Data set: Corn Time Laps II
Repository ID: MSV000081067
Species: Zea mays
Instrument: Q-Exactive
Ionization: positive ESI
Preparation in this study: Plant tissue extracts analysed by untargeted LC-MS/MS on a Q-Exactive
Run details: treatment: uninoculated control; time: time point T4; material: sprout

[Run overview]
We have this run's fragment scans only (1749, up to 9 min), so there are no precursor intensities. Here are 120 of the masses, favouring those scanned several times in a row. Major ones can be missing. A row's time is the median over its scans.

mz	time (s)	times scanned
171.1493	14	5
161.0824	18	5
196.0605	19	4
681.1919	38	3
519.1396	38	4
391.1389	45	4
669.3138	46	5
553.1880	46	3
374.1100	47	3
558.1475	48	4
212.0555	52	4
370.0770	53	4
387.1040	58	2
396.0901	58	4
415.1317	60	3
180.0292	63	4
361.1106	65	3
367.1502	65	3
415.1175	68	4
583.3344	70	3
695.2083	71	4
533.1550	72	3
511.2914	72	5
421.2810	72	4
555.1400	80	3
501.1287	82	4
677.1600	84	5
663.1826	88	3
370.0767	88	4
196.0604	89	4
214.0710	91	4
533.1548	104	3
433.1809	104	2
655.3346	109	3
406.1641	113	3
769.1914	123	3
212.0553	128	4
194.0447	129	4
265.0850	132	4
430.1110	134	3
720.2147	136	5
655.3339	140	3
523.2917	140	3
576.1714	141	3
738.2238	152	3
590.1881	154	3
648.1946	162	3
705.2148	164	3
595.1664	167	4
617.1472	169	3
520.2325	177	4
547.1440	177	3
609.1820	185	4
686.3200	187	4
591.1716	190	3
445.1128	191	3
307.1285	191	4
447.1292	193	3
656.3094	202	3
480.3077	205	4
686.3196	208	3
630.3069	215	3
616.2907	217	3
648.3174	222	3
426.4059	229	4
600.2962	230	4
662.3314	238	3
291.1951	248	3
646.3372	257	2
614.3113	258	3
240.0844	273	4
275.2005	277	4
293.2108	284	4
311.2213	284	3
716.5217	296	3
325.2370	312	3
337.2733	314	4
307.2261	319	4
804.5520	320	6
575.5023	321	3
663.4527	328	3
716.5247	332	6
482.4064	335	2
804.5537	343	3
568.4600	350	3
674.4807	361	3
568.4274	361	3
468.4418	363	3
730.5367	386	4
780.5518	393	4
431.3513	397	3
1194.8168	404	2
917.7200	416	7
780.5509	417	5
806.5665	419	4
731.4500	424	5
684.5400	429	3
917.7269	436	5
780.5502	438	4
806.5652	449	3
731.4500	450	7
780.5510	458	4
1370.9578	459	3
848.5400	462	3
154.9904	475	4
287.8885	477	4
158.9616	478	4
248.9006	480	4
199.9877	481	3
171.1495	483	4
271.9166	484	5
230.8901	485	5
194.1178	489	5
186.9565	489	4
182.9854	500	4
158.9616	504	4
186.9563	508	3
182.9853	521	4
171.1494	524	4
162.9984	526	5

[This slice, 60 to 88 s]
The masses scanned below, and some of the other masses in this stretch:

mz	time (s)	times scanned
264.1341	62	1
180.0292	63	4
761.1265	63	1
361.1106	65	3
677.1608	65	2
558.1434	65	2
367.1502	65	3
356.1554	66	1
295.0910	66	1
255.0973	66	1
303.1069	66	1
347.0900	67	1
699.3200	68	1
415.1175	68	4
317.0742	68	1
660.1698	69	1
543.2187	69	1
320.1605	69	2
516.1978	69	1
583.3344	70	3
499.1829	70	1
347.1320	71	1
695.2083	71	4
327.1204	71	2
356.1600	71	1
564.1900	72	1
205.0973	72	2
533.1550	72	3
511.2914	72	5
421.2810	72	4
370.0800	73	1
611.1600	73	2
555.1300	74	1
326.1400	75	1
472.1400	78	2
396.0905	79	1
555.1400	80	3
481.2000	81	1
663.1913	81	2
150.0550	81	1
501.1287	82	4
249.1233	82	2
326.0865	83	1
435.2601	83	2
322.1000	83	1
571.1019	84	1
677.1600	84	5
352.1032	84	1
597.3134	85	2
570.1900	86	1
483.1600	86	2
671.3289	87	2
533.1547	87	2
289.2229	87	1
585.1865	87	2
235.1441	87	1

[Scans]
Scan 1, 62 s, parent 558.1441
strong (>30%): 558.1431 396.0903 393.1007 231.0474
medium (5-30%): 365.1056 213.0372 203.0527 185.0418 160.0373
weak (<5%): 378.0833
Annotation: Likely formula C21H29NO15 ([M+Na]+, ion C21H29NNaO15+). Confidence 0.77.
Peak formulas, by exact mass: 558.1431: C21H29NNaO15+ (precursor) | 396.0903: C15H19NNaO10+ | 393.1007: C13H22NaO12+ | 365.1056: C12H22NaO11+ | 231.0474: C7H12NaO7+ | 213.0372: C7H10NaO6+ | 203.0527: C6H12NaO6+ | 185.0418: C6H10NaO5+ | 160.0373: C7H7NNaO2+

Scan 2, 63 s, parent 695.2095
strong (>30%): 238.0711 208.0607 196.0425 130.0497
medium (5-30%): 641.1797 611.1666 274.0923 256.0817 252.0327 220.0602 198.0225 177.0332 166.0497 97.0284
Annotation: Candidate ion formulas, none certain: C35H39N2O9S2+ 0.16. Precursor loses 3 H2O to 641.1797. Small ions: 130.0497 C5H8NO3+, 97.0284 C5H5O2+.

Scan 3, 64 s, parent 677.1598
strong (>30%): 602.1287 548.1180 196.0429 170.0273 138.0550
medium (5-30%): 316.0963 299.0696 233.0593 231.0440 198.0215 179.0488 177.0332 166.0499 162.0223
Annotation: Precursor loses C2H5NO2 to 602.1287, C5H7NO3 to 548.1180. Small ions: 138.0550 C7H8NO2+.

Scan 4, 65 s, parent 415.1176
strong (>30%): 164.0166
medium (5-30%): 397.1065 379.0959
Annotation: Likely formula C17H22N2O8S ([M+H]+, ion C17H23N2O8S+). Confidence 0.86.
Peak formulas, by exact mass: 397.1065: C17H21N2O7S+ (H2O lost) | 379.0959: C17H19N2O6S+ (2 H2O lost) | 164.0166: C8H6NOS+

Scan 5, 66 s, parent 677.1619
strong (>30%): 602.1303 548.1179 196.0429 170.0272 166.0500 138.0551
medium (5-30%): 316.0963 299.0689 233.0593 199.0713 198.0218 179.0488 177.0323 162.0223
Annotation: Precursor ion composition C23H38N2O17PS+; no structure assigned.
Peak formulas, by exact mass: 602.1303: C21H33NO15PS+ (C2H5NO2 lost) | 316.0963: C20H14NO3+ | 198.0218: C8H8NO3S+ | 196.0429: C9H10NO2S+ | 177.0323: C5H9N2O3S+ | 170.0272: C7H8NO2S+ | 166.0500: C8H8NO3+ | 162.0223: C5H8NO3S+ | 138.0551: C7H8NO2+

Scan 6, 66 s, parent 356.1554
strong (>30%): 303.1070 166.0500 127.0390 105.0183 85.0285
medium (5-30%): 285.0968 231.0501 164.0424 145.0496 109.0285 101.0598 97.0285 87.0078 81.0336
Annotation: The ion is C13H26NO10+. Confidence 1.00.
Peak formulas, by exact mass: 303.1070: C13H19O8+ (2 H2O + NH3 lost) | 285.0968: C13H17O7+ | 166.0500: C8H8NO3+ | 145.0496: C6H9O4+ | 127.0390: C6H7O3+ | 109.0285: C6H5O2+ | 105.0183: C3H5O4+ | 101.0598: C5H9O2+ | 97.0285: C5H5O2+ | 87.0078: C3H3O3+ | 85.0285: C4H5O2+ | 81.0336: C5H5O+

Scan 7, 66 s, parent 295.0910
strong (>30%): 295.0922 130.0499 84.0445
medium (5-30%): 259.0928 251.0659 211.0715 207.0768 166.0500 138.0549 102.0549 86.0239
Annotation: Likely formula C13H14N2O6 ([M+H]+, ion C13H15N2O6+). Confidence 0.72.
Peak formulas, by exact mass: 295.0922: C13H15N2O6+ (precursor) | 251.0659: C11H11N2O5+ (C2H4O lost) | 211.0715: C9H11N2O4+ (C4H4O2 lost) | 207.0768: C10H11N2O3+ (C3H4O3 lost) | 166.0500: C8H8NO3+ | 138.0549: C7H8NO2+ | 130.0499: C5H8NO3+ | 102.0549: C4H8NO2+ | 86.0239: C3H4NO2+ | 84.0445: C4H6NO+

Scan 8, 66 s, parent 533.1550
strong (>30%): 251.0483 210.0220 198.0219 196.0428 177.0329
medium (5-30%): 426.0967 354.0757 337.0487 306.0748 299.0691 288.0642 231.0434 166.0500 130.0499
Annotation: Likely formula C20H28N4O11S ([M+H]+, ion C20H29N4O11S+). Confidence 0.81. Class: Carboxylic acids and derivatives.
Peak formulas, by exact mass: 426.0967: C17H20N3O8S+ | 354.0757: C14H16N3O6S+ | 337.0487: C14H13N2O6S+ | 299.0691: C12H15N2O5S+ | 210.0220: C9H8NO3S+ | 198.0219: C8H8NO3S+ | 196.0428: C9H10NO2S+ | 166.0500: C8H8NO3+ | 130.0499: C5H8NO3+

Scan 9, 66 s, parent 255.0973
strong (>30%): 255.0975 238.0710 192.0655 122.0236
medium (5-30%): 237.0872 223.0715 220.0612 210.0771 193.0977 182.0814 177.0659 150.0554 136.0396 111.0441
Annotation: The ion is C11H15N2O5+. Confidence 1.00.
Peak formulas, by exact mass: 255.0975: C11H15N2O5+ (precursor) | 238.0710: C11H12NO5+ (NH3 lost) | 237.0872: C11H13N2O4+ (H2O lost) | 223.0715: C10H11N2O4+ (CH4O lost) | 220.0612: C11H10NO4+ (H2O + NH3 lost) | 210.0771: C10H12NO4+ (CH3NO lost) | 193.0977: C10H13N2O2+ (CH2O3 lost) | 192.0655: C10H10NO3+ (CH5NO2 lost) | 182.0814: C9H12NO3+ (C2H3NO2 lost) | 177.0659: C9H9N2O2+ (C2H6O3 lost) | 150.0554: C8H8NO2+ | 136.0396: C7H6NO2+ | 122.0236: C6H4NO2+ | 111.0441: C6H7O2+

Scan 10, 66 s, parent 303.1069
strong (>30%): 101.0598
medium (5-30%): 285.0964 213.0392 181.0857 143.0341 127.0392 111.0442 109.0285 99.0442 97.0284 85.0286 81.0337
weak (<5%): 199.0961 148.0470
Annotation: Ion formula probably C13H19O8+. Another ion of the same compound would help confirm this. Confidence 0.90.
Peak formulas, by exact mass: 285.0964: C13H17O7+ (H2O lost) | 213.0392: C9H9O6+ (C4H10O2 lost) | 199.0961: C10H15O4+ | 181.0857: C10H13O3+ | 143.0341: C6H7O4+ | 127.0392: C6H7O3+ | 111.0442: C6H7O2+ | 109.0285: C6H5O2+ | 101.0598: C5H9O2+ | 99.0442: C5H7O2+ | 97.0284: C5H5O2+ | 85.0286: C4H5O2+ | 81.0337: C5H5O+

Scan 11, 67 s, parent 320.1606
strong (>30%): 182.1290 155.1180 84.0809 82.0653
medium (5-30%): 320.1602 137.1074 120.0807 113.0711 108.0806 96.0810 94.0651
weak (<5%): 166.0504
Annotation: C16H22N3O4+ fits the precursor's mass; [M+H]+ of C16H21N3O4. Structure not assigned.
Peak formulas, by exact mass: 320.1602: C16H22N3O4+ (precursor) | 182.1290: C9H16N3O+ | 166.0504: C8H8NO3+ | 155.1180: C8H15N2O+ | 137.1074: C8H13N2+ | 120.0807: C8H10N+ | 113.0711: C5H9N2O+ | 108.0806: C7H10N+ | 96.0810: C6H10N+ | 94.0651: C6H8N+ | 84.0809: C5H10N+ | 82.0653: C5H8N+

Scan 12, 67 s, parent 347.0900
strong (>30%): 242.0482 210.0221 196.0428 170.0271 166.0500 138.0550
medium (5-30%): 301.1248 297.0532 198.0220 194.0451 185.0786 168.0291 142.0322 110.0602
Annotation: Likely formula C13H18N2O7S ([M+H]+, ion C13H19N2O7S+). Confidence 0.85.
Peak formulas, by exact mass: 297.0532: C12H13N2O5S+ | 242.0482: C10H12NO4S+ | 210.0221: C9H8NO3S+ | 198.0220: C8H8NO3S+ | 196.0428: C9H10NO2S+ | 194.0451: C9H8NO4+ | 170.0271: C7H8NO2S+ | 168.0291: C7H6NO4+ | 166.0500: C8H8NO3+ | 142.0322: C6H8NOS+ | 138.0550: C7H8NO2+ | 110.0602: C6H8NO+

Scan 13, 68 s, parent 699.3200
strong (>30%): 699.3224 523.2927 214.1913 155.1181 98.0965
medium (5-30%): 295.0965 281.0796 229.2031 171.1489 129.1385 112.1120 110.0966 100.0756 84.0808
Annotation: Small ions: 155.1181 C8H15N2O+, 129.1385 C7H17N2+, 112.1120 C7H14N+, 110.0966 C7H12N+, 98.0965 C6H12N+, 84.0808 C5H10N+.

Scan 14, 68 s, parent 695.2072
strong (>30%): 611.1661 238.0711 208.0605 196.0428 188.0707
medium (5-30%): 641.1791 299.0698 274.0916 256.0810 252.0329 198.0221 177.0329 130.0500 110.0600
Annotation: Small ions: 130.0500 C5H8NO3+.

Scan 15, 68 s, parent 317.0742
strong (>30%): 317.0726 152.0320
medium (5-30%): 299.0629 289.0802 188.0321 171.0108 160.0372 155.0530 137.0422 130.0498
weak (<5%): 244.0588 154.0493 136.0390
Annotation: Ion formula probably C13H14N2NaO6+. Another ion of the same compound would help confirm this. Confidence 0.74.
Peak formulas, by exact mass: 317.0726: C13H14N2NaO6+ (precursor) | 299.0629: C13H12N2NaO5+ (H2O lost) | 289.0802: C12H14N2NaO5+ (CO lost) | 244.0588: C11H11NNaO4+ (C2H3NO2 lost) | 188.0321: C8H7NNaO3+ | 160.0372: C7H7NNaO2+ | 154.0493: C7H8NO3+ | 152.0320: C5H7NNaO3+ | 136.0390: C7H6NO2+ | 130.0498: C5H8NO3+

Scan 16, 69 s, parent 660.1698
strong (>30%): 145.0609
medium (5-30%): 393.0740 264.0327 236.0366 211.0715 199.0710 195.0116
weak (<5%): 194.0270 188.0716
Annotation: Likely formula C26H33N3O15S ([M+H]+, ion C26H34N3O15S+). Confidence 0.87. Class: Carboxylic acids and derivatives.
Peak formulas, by exact mass: 393.0740: C17H17N2O7S+ | 264.0327: C12H10NO4S+ | 211.0715: C9H11N2O4+ | 199.0710: C8H11N2O4+ | 195.0116: C9H7O3S+ | 194.0270: C9H8NO2S+ | 188.0716: C11H10NO2+ | 145.0609: C5H9N2O3+

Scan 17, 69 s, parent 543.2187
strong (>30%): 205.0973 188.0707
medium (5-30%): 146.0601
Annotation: Candidate ion formulas, none certain: C24H35N2O12+ 0.61. Assuming C24H35N2O12+: assigned ions: 205.0973 C11H13N2O2+, 188.0707 C11H10NO2+, 146.0601 C9H8NO+.

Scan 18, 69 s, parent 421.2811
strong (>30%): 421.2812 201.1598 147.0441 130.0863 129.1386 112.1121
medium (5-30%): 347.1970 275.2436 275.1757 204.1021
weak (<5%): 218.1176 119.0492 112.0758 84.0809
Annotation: The ion is C22H37N4O4+. Confidence 0.98.
Peak formulas, by exact mass: 421.2812: C22H37N4O4+ (precursor) | 347.1970: C19H27N2O4+ (C3H10N2 lost) | 275.2436: C13H31N4O2+ | 275.1757: C16H23N2O2+ | 218.1176: C13H16NO2+ | 204.1021: C12H14NO2+ | 201.1598: C10H21N2O2+ | 147.0441: C9H7O2+ | 130.0863: C6H12NO2+ | 129.1386: C7H17N2+ | 119.0492: C8H7O+ | 112.1121: C7H14N+ | 112.0758: C6H10NO+ | 84.0809: C5H10N+

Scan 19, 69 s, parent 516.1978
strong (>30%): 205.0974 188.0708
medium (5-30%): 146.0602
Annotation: Candidate ion formulas, none certain: C25H30N3O9+ 0.35.

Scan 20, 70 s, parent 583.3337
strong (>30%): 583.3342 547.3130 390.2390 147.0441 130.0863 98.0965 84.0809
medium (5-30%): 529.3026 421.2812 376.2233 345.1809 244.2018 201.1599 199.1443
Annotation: Likely formula C28H46N4O9 ([M+H]+, ion C28H47N4O9+). Confidence 0.92. Class: Cinnamic acids and derivatives.
Peak formulas, by exact mass: 583.3342: C28H47N4O9+ (precursor) | 547.3130: C28H43N4O7+ (2 H2O lost) | 529.3026: C28H41N4O6+ (3 H2O lost) | 421.2812: C22H37N4O4+ | 390.2390: C21H32N3O4+ | 376.2233: C20H30N3O4+ | 345.1809: C19H25N2O4+ | 244.2018: C12H26N3O2+ | 201.1599: C10H21N2O2+ | 199.1443: C10H19N2O2+ | 147.0441: C9H7O2+ | 130.0863: C6H12NO2+ | 98.0965: C6H12N+ | 84.0809: C5H10N+

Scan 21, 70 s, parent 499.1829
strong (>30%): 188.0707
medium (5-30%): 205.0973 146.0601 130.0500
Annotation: Ion formula probably C24H27N4O8+. Confidence 0.72.
Peak formulas, by exact mass: 205.0973: C11H13N2O2+ | 188.0707: C11H10NO2+ | 146.0601: C9H8NO+ | 130.0500: C5H8NO3+

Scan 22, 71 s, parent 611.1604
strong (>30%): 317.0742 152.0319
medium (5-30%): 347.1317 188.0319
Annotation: Ion formula probably C26H28N4NaO12+. Confidence 0.72. Class: Carboxylic acids and derivatives.
Peak formulas, by exact mass: 188.0319: C8H7NNaO3+ | 152.0319: C5H7NNaO3+

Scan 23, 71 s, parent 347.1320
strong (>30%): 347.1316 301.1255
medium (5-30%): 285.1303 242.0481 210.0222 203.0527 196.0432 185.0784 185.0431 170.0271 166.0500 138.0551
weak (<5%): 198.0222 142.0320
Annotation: Ion formula probably C13H24NaO9+. A better scan would help confirm this.

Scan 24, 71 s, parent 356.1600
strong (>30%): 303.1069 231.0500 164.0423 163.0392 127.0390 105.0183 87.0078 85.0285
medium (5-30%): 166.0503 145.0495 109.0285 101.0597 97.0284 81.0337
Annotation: Candidate ion formulas, none certain: C19H22N3O4+ 0.25. Small ions: 127.0390 C6H7O3+, 109.0285 C6H5O2+, 105.0183 C3H5O4+, 101.0597 C5H9O2+, 97.0284 C5H5O2+, 87.0078 C3H3O3+, 85.0285 C4H5O2+, 81.0337 C5H5O+.

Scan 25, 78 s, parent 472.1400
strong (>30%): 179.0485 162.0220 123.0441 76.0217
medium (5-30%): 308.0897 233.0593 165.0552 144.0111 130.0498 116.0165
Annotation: Likely formula C19H25N3O9S ([M+H]+, ion C19H26N3O9S+). Confidence 0.96. Class: Carboxylic acids and derivatives.
Peak formulas, by exact mass: 165.0552: C9H9O3+ | 162.0220: C5H8NO3S+ | 144.0111: C5H6NO2S+ | 130.0498: C5H8NO3+ | 123.0441: C7H7O2+ | 116.0165: C4H6NOS+ | 76.0217: C2H6NS+

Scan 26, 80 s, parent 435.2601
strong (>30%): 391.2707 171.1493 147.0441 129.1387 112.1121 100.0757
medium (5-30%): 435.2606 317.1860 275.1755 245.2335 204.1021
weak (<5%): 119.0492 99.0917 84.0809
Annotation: Likely formula C22H34N4O5 ([M+H]+, ion C22H35N4O5+). Confidence 0.91. Class: Cinnamic acids and derivatives.
Peak formulas, by exact mass: 435.2606: C22H35N4O5+ (precursor) | 391.2707: C21H35N4O3+ (CO2 lost) | 317.1860: C18H25N2O3+ | 275.1755: C16H23N2O2+ | 245.2335: C12H29N4O+ | 204.1021: C12H14NO2+ | 171.1493: C9H19N2O+ | 147.0441: C9H7O2+ | 129.1387: C7H17N2+ | 119.0492: C8H7O+ | 112.1121: C7H14N+ | 100.0757: C5H10NO+ | 99.0917: C5H11N2+ | 84.0809: C5H10N+
Possible structures for C22H34N4O5 [M+H]+ (probability): NCCCN(CCCCNCCCNC(=O)CC(=O)O)C(=O)C=Cc1ccc(O)cc1 (in silico) 0.09 | O=C(O)CC(=O)NCCCNCCCCNCCCNC(=O)C=Cc1ccc(O)cc1 (in silico) 0.05 | not listed 0.86

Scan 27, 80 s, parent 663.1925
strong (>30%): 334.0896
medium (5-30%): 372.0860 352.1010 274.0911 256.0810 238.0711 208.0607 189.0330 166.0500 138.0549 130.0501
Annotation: Small ions: 138.0549 C7H8NO2+, 130.0501 C5H8NO3+.

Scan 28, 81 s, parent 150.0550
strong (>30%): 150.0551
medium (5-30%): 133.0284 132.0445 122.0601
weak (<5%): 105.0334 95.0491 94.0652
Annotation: The ion is C8H8NO2+. Confidence 1.00.
Peak formulas, by exact mass: 150.0551: C8H8NO2+ (precursor) | 133.0284: C8H5O2+ (NH3 lost) | 132.0445: C8H6NO+ (H2O lost) | 122.0601: C7H8NO+ (CO lost) | 105.0334: C7H5O+ (CH3NO lost) | 95.0491: C6H7O+ (C2HNO lost) | 94.0652: C6H8N+ (C2O2 lost)

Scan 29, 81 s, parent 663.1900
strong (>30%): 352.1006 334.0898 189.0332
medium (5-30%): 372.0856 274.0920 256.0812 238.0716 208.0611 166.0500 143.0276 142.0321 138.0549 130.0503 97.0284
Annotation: Small ions: 138.0549 C7H8NO2+, 130.0503 C5H8NO3+, 97.0284 C5H5O2+.

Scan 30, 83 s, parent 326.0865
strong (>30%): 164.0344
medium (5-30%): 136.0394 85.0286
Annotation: Likely formula C14H15NO8 ([M+H]+, ion C14H16NO8+). Confidence 0.93.
Peak formulas, by exact mass: 164.0344: C8H6NO3+ | 136.0394: C7H6NO2+ | 85.0286: C4H5O2+
Possible structures (probability): DIBOA + O-Hex, O=C1C(OC2OC(CO)C(O)C(O)C2O)Oc2ccccc2N1O as [M+H-H2O]+ 0.06 | O=C1Nc2c(OC3OC(CO)C(O)C(O)C3O)cccc2C1=O as [M+H]+ (in silico) 0.04 | O=C1Nc2ccc(OC3OC(CO)C(O)C(O)C3O)cc2C1=O as [M+H]+ (in silico) 0.03 | not listed 0.87

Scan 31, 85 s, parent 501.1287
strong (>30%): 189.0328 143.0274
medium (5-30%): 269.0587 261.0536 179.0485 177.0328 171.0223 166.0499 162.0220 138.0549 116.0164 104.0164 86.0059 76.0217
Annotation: Ion formula probably C19H25N4O10S+. Confidence 0.64.
Peak formulas, by exact mass: 166.0499: C8H8NO3+ | 162.0220: C5H8NO3S+ | 143.0274: C5H7N2OS+ | 138.0549: C7H8NO2+ | 116.0164: C4H6NOS+ | 104.0164: C3H6NOS+ | 86.0059: C3H4NS+ | 76.0217: C2H6NS+

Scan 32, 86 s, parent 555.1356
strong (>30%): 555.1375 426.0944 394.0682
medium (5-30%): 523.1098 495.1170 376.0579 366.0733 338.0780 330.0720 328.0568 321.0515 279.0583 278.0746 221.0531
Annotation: Ion formula probably C20H28N4NaO11S+. Confidence 0.83. Class: Carboxylic acids and derivatives.
Peak formulas, by exact mass: 555.1375: C20H28N4NaO11S+ (precursor) | 523.1098: C19H24N4NaO10S+ (CH4O lost) | 495.1170: C18H24N4NaO9S+ (C2H4O2 lost) | 426.0944: C15H21N3NaO8S+ | 394.0682: C14H17N3NaO7S+ | 376.0579: C14H15N3NaO6S+ | 330.0720: C10H17N3NaO6S+ | 221.0531: C8H10N2NaO4+

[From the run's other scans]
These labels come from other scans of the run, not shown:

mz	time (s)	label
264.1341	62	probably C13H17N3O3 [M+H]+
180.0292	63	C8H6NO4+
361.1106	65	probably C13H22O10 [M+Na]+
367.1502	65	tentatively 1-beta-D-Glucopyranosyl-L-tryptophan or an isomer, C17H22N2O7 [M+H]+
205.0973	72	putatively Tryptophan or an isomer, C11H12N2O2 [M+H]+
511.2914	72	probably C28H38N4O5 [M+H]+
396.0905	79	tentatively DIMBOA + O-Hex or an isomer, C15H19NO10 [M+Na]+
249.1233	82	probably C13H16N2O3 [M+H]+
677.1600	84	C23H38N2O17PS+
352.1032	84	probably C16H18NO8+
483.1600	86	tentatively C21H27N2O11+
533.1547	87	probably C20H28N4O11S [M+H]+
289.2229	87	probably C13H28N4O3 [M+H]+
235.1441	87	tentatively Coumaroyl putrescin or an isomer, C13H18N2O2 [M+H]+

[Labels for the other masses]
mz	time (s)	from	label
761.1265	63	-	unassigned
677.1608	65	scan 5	C23H38N2O17PS+
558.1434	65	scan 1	probably C21H29NO15 [M+Na]+
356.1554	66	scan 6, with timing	probably [M+NH4]+ of the molecule that gives 361.1106 (C13H22O10)
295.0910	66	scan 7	probably C13H14N2O6 [M+H]+
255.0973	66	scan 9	C11H15N2O5+
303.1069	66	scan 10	tentatively C13H19O8+
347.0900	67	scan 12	probably C13H18N2O7S [M+H]+
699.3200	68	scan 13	unassigned
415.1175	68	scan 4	probably C17H22N2O8S [M+H]+
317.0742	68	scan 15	tentatively C13H14N2NaO6+
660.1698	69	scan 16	probably C26H33N3O15S [M+H]+
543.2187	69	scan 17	unassigned
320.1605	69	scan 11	probably C16H21N3O4 [M+H]+
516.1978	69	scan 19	unassigned
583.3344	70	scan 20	probably C28H46N4O9 [M+H]+
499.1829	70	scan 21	tentatively C24H27N4O8+
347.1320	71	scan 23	tentatively C13H24NaO9+
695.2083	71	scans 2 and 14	unassigned
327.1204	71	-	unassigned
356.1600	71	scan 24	unassigned
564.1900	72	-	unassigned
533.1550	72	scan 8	probably C20H28N4O11S [M+H]+
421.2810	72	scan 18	C22H37N4O4+
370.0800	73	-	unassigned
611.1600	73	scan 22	tentatively C26H28N4NaO12+
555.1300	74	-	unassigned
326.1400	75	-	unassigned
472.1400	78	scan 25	probably C19H25N3O9S [M+H]+
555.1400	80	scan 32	tentatively C20H28N4NaO11S+
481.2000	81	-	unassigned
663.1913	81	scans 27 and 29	unassigned
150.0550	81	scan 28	C8H8NO2+
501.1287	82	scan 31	tentatively C19H25N4O10S+
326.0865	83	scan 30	probably C14H15NO8 [M+H]+
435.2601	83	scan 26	probably C22H34N4O5 [M+H]+
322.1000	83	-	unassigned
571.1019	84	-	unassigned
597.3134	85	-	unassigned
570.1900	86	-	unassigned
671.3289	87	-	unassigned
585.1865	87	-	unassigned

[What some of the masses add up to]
- At 65 s, 2 masses probably come from one molecule, C13H22O10: 361.1106 [M+Na]+ and 356.1554 [M+NH4]+.